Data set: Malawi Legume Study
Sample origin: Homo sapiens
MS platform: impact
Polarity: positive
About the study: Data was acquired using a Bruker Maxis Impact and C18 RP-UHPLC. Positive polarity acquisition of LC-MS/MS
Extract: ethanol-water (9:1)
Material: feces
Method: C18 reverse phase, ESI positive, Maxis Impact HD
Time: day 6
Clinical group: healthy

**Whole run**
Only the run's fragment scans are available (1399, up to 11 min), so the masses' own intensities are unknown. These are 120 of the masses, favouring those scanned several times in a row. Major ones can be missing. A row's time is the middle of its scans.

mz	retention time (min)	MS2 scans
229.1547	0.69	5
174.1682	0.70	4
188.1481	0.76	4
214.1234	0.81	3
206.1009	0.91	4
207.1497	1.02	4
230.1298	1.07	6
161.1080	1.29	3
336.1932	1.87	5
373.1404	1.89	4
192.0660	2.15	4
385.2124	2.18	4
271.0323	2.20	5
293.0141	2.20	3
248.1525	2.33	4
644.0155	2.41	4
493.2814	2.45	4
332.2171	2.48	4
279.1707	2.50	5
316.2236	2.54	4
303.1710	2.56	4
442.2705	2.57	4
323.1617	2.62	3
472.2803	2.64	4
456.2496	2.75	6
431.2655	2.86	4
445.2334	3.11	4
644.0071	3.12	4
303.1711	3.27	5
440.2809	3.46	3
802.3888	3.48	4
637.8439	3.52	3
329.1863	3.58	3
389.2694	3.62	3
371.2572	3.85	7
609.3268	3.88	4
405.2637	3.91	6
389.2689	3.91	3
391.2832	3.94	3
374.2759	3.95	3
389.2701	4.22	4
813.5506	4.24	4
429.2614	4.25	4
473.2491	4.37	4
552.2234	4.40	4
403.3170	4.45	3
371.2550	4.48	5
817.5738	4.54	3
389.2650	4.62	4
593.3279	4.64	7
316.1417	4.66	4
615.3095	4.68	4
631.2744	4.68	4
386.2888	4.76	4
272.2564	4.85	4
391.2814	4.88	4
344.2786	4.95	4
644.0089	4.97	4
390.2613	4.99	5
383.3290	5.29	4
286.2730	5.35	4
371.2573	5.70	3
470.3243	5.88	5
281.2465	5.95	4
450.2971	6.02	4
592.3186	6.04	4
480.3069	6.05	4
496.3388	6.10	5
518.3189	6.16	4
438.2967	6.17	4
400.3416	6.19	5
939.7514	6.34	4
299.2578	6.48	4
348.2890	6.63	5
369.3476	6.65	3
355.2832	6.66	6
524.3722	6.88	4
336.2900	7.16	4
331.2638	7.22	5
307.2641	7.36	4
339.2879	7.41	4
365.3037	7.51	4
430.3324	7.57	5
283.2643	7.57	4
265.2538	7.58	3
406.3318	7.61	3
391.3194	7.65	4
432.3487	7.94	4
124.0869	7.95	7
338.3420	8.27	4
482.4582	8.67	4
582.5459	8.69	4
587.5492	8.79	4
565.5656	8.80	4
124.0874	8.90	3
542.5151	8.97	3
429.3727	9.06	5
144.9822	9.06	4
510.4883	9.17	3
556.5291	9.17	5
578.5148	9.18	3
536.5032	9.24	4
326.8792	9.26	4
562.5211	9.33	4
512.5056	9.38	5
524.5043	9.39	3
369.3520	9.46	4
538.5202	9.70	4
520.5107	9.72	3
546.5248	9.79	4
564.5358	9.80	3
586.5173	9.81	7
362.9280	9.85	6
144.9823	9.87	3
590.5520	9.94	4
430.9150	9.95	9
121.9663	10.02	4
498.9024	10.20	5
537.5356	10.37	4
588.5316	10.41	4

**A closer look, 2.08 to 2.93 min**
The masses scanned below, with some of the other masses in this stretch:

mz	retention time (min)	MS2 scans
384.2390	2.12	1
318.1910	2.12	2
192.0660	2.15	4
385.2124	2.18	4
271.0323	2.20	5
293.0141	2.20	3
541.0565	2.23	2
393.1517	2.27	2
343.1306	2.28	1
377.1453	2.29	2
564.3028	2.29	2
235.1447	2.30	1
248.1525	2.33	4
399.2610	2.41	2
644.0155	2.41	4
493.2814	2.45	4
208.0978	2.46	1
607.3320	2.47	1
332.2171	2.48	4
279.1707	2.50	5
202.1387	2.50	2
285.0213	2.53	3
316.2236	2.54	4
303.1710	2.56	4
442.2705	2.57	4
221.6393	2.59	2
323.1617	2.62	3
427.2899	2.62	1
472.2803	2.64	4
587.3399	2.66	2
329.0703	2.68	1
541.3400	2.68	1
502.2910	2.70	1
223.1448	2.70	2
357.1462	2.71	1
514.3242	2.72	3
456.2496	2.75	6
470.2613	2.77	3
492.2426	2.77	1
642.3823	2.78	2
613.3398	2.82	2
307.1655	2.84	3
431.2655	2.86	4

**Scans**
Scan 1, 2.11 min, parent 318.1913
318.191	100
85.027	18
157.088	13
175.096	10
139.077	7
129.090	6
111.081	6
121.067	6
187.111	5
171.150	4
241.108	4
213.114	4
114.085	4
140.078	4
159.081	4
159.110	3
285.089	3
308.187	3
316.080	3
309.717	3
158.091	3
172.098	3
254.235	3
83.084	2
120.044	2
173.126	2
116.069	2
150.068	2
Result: A weak lead: CAR 8:1;O2, C15H27NO6, [M+H]+. (p = 0.56).
Peaks:
85.027 C4H5O2+
111.081 C7H11O+
120.044 C7H6NO+
129.090 C7H13O2+ loss of C8H15NO4
159.081 C11H11O+
175.096 C8H15O4+ loss of C7H13NO2
187.111 C13H15O+
241.108 C12H17O5+
318.191 C15H28NO6+ precursor

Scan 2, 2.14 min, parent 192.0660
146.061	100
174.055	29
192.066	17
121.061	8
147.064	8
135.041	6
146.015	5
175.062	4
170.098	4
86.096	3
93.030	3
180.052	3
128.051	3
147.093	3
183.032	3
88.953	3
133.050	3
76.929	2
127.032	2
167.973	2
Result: [M+H]+ of C10H9NO3; best candidate, uncertain: (2-oxo-2,3-dihydro-1H-indol-3-yl)acetic acid, O=C(O)CC1C(O)=Nc2ccccc21. This scan alone may not settle the call. (p = 0.57).
Ranked candidates for C10H9NO3 [M+H]+:
(2-oxo-2,3-dihydro-1H-indol-3-yl)acetic acid, O=C(O)CC1C(O)=Nc2ccccc21, p=0.57
5-hydroxyindole-3-acetic acid, O=C(O)Cc1c[nH]c2ccc(O)cc12, p=0.04
something else, p=0.39
Peaks:
146.061 C9H8NO+ loss of CH2O2
174.055 C10H8NO2+ loss of H2O
192.066 C10H10NO3+ precursor

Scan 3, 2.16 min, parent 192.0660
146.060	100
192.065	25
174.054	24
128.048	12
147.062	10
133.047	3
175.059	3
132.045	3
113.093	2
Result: [M+H]+ of C10H9NO3, probably (2-oxo-2,3-dihydro-1H-indol-3-yl)acetic acid, O=C(O)CC1C(O)=Nc2ccccc21. (p = 0.78).
Ranked candidates for C10H9NO3 [M+H]+:
(2-oxo-2,3-dihydro-1H-indol-3-yl)acetic acid, O=C(O)CC1C(O)=Nc2ccccc21, p=0.78
4-hydroxy-1,2-dihydroquinoline-2-carboxylic acid, O=C(O)C1C=C(O)c2ccccc2N1, p=0.03
something else, p=0.19
Peaks:
128.048 C9H6N+ loss of CH2O2 + H2O
146.060 C9H8NO+ loss of CH2O2
174.054 C10H8NO2+ loss of H2O
192.065 C10H10NO3+ precursor

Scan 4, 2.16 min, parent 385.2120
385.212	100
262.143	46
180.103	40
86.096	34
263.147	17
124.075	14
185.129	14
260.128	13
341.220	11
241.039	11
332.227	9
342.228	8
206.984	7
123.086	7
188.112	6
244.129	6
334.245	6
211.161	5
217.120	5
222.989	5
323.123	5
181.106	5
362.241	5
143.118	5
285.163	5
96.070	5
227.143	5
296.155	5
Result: Tentative composition C22H29N2O4+. (p = 0.57).
Peaks:
86.096 C5H12N+
124.075 C7H10NO+
143.118 C7H15N2O+
180.103 C10H14NO2+
185.129 C9H17N2O2+
217.120 C14H17O2+ loss of C8H12N2O2
227.143 C16H19O+ loss of C6H10N2O3
260.128 C15H18NO3+ loss of C7H11NO
262.143 C15H20NO3+ loss of C7H9NO
341.220 C21H29N2O2+ loss of CO2
385.212 C22H29N2O4+ precursor

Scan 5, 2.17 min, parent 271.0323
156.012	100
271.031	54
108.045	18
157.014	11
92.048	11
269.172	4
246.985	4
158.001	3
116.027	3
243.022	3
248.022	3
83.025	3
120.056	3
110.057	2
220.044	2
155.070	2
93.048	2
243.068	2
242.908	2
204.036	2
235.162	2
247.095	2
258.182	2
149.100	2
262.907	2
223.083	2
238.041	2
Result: [M+H]+ of C9H10N4O2S2, probably sulfamethizole, Cc1nnc(NS(=O)(=O)c2ccc(N)cc2)s1. (p = 0.90). Likely class: Benzene and substituted derivatives.
Ranked candidates for C9H10N4O2S2 [M+H]+:
sulfamethizole, Cc1nnc(NS(=O)(=O)c2ccc(N)cc2)s1, p=0.90
something else, p=0.10
Peaks:
92.048 C6H6N+ (piece *c1ccc(N)cc1)
108.045 C6H6NO+ loss of C3H5N3OS2
156.012 C6H6NO2S+ (piece *S(=O)(=O)c1ccc(N)cc1)
271.031 C9H11N4O2S2+ precursor

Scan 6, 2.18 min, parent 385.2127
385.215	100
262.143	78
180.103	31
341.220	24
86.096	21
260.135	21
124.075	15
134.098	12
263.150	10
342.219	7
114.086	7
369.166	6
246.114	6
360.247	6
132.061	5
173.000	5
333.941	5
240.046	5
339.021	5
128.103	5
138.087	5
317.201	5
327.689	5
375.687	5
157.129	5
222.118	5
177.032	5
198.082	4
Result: Tentative composition C22H29N2O4+. (p = 0.80).
Peaks:
86.096 C5H12N+
124.075 C7H10NO+
180.103 C10H14NO2+
246.114 C14H16NO3+ loss of C8H13NO
262.143 C15H20NO3+ loss of C7H9NO
341.220 C21H29N2O2+ loss of CO2
385.215 C22H29N2O4+ precursor

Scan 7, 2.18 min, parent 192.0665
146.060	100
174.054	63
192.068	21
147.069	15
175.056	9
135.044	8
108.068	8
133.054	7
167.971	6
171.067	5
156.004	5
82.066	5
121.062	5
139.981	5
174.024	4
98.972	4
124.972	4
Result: [M+H]+ of C10H9NO3; best candidate, uncertain: (2-oxo-2,3-dihydro-1H-indol-3-yl)acetic acid, O=C(O)CC1C(O)=Nc2ccccc21. This scan alone may not settle the call. (p = 0.56).
Ranked candidates for C10H9NO3 [M+H]+:
(2-oxo-2,3-dihydro-1H-indol-3-yl)acetic acid, O=C(O)CC1C(O)=Nc2ccccc21, p=0.56
5-hydroxyindole-3-acetic acid, O=C(O)Cc1c[nH]c2ccc(O)cc12, p=0.04
something else, p=0.40
Peaks:
135.044 C8H7O2+ loss of C2H3NO
146.060 C9H8NO+ loss of CH2O2
174.054 C10H8NO2+ loss of H2O

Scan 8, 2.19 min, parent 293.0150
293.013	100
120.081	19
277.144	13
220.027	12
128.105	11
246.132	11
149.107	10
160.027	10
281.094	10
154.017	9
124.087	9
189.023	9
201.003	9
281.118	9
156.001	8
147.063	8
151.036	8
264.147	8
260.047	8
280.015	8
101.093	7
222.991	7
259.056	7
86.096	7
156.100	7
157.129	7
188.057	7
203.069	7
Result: Appears at about the same time as scan 5, and the two masses fit one molecule, C9H10N4O2S2, as [M+H]+ there and [M+Na]+ here. That would make the ion C9H10N4NaO2S2+.

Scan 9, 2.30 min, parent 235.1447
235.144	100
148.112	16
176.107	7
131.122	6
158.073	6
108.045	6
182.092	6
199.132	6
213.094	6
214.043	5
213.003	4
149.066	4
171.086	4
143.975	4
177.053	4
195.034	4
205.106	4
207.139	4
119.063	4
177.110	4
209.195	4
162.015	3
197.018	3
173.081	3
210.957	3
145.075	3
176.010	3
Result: Tentative composition C13H19N2O2+.

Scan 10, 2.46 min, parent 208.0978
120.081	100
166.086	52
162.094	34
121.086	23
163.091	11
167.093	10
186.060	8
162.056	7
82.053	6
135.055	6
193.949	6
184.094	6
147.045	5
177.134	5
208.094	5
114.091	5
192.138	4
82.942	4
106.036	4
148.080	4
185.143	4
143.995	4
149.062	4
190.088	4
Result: C11H13NO3, seen as [M+H]+. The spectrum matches N-acetylphenylalanine, CC(=O)NC(Cc1ccccc1)C(=O)O (MSI level 2).
Peaks:
120.081 C8H10N+ phenylalanine immonium
166.086 C9H12NO2+ loss of C2H2O
208.094 C11H14NO3+ precursor

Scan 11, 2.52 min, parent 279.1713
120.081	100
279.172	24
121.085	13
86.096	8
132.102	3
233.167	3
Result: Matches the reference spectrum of H-Phe-Leu-OH. Formula C15H22N2O3, ion [M+H]+, structure c1(CC(N)C(=O)NC(CC(C)C)C(=O)O)ccccc1. Ambiguous: Phenylalanylisoleucine (CCC(C)C(NC(=O)C(N)Cc1ccccc1)C(=O)O) fits too. Belongs to Organic acids and derivatives / Carboxylic acids and derivatives.
Peaks:
86.096 C5H12N+ loss of C10H11NO3
120.081 C8H10N+ loss of C7H13NO3
132.102 C6H14NO2+ loss of C9H9NO
279.172 C15H23N2O3+ precursor

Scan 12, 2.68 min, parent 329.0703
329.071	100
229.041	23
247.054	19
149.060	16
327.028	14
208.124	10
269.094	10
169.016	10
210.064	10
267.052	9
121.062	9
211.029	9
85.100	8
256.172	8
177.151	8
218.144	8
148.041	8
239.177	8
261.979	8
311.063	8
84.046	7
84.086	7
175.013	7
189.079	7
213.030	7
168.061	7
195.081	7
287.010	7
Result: Fragments with one fitting formula: 85.100 C6H13+. No confident formula. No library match.

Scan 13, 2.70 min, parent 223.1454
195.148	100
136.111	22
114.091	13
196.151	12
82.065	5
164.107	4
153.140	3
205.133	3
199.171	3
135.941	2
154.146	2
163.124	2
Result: The ion is C12H19N2O2+. (p = 0.99). Likely class: Organooxygen compounds.
Peaks:
82.065 C5H8N+ loss of C7H11NO2
114.091 C6H12NO+ loss of C6H7NO
136.111 C9H14N+ loss of C3H5NO2
164.107 C10H14NO+ loss of C2H5NO
195.148 C11H19N2O+ loss of CO

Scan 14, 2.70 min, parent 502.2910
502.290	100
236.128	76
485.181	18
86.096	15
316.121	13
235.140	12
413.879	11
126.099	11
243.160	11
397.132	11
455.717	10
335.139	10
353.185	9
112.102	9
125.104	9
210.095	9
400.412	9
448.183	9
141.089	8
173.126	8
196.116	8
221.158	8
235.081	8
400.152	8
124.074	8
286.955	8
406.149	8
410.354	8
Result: Tentative composition C27H40N3O6+. This scan alone may not settle the call.

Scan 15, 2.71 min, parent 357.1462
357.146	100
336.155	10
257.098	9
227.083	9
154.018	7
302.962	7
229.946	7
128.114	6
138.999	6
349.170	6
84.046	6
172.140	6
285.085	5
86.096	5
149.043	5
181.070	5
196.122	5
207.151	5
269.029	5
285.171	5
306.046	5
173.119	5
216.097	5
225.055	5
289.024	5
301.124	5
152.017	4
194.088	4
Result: Tentative composition C19H21N2O5+. This scan alone may not settle the call.

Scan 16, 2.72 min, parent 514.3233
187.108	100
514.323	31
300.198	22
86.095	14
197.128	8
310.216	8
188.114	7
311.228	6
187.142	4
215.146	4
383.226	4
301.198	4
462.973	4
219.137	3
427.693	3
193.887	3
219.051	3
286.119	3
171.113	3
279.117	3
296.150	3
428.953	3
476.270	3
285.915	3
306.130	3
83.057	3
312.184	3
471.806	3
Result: Likely formula C24H43N5O7 ([M+H]+, ion C24H44N5O7+). (p = 0.74).
Peaks:
86.095 C5H12N+
187.108 C8H15N2O3+
197.128 C10H17N2O2+
310.216 C21H28NO+
311.228 C12H31N4O5+
383.226 C18H31N4O5+ loss of C6H13NO2
514.323 C24H44N5O7+ precursor

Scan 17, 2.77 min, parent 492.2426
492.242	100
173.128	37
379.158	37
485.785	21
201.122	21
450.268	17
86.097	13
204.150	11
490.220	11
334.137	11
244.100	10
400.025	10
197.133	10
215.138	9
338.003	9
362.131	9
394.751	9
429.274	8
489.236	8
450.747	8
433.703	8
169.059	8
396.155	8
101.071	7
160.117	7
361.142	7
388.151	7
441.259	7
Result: Fragments with one fitting formula: 101.071 C4H9N2O+, 86.097 C5H12N+. Often a marker: 86.097 (leucine or isoleucine immonium); isomers are possible. No confident formula. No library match.

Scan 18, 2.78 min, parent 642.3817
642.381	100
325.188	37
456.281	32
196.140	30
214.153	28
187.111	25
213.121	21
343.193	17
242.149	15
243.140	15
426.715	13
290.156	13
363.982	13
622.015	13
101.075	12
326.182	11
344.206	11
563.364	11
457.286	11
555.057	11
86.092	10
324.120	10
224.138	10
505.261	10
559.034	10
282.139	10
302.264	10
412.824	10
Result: Likely formula C29H51N7O9 ([M+H]+, ion C29H52N7O9+). This scan alone may not settle the call. (p = 0.86).
Peaks:
187.111 C13H15O+
196.140 C5H18N5O3+
224.138 C11H18N3O2+
242.149 C11H20N3O3+
282.139 C8H20N5O6+
290.156 C9H20N7O4+
302.264 C13H32N7O+
505.261 C20H37N6O9+ loss of C9H15N
642.381 C29H52N7O9+ precursor

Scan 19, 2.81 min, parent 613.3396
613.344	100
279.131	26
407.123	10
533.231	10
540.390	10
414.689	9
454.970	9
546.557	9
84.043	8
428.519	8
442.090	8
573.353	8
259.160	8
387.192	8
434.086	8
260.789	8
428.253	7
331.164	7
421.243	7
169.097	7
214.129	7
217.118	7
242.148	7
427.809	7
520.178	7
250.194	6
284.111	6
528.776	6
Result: The ion is C26H54NaO14+. Another ion of the same compound would help confirm this.

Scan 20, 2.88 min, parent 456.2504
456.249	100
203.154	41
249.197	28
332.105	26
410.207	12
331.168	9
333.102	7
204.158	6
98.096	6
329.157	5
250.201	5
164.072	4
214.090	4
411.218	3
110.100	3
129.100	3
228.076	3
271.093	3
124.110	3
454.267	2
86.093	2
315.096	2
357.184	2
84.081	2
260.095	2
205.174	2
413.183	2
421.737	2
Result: Losses from the precursor: C2H6O to 410.207. Fragments with one fitting formula: 98.096 C6H12N+, 84.081 C5H10N+. No confident formula. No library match.

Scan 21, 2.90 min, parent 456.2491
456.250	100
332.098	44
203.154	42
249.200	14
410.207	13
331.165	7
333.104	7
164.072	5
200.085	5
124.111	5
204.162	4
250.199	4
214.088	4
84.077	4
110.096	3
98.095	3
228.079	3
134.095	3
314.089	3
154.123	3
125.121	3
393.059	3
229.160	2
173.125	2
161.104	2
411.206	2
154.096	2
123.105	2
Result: Losses from the precursor: C2H6O to 410.207. Fragments with one fitting formula: 110.096 C7H12N+. No confident formula. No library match.

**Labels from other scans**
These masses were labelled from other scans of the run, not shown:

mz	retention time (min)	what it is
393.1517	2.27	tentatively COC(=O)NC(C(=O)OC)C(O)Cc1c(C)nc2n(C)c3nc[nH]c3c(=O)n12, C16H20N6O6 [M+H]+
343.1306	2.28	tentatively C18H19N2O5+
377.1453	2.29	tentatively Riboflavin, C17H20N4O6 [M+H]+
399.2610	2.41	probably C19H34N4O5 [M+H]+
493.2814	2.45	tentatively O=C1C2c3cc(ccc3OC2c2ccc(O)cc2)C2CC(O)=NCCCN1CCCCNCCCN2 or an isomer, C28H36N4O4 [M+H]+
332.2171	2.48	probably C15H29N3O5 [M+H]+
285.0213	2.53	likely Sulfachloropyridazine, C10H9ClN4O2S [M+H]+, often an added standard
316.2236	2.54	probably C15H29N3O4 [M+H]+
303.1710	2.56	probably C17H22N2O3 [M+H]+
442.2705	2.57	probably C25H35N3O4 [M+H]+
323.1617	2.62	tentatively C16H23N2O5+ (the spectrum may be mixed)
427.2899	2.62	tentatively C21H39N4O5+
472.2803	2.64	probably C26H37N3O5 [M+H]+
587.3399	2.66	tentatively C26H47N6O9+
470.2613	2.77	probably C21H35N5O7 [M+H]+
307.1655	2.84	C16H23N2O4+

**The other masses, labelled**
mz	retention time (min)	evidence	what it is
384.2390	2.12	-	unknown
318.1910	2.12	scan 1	tentatively CAR 8:1;O2, C15H27NO6 [M+H]+
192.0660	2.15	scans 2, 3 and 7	likely (2-oxo-2,3-dihydro-1H-indol-3-yl)acetic acid, C10H9NO3 [M+H]+
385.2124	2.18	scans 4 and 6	tentatively C22H29N2O4+
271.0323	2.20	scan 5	likely sulfamethizole, C9H10N4O2S2 [M+H]+, often an added standard
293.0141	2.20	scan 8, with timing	probably [M+Na]+ of the molecule that gives 271.0323 (likely sulfamethizole), often an added standard
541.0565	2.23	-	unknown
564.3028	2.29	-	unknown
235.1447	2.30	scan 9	tentatively C13H19N2O2+
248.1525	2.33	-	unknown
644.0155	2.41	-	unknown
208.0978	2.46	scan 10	putatively N-acetylphenylalanine, C11H13NO3 [M+H]+
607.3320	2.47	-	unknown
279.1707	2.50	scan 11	putatively H-Phe-Leu-OH or an isomer, C15H22N2O3 [M+H]+
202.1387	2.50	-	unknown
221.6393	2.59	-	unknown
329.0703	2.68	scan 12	unknown
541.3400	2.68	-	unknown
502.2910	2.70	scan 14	tentatively C27H40N3O6+
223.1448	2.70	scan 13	C12H19N2O2+
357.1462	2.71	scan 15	tentatively C19H21N2O5+
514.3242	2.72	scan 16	probably C24H43N5O7 [M+H]+
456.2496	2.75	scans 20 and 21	unknown
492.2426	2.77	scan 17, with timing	probably [M+Na]+ of the molecule that gives 470.2613 (C21H35N5O7)
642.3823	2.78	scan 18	probably C29H51N7O9 [M+H]+
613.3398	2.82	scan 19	probably C26H54NaO14+
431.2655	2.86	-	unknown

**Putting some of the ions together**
- At 2.20 min, 2 masses probably come from one molecule, likely sulfamethizole (C9H10N4O2S2), often an added standard: 271.0323 [M+H]+ and 293.0141 [M+Na]+.
- At 2.77 min, 2 masses probably come from one molecule, C21H35N5O7: 470.2613 [M+H]+ and 492.2426 [M+Na]+.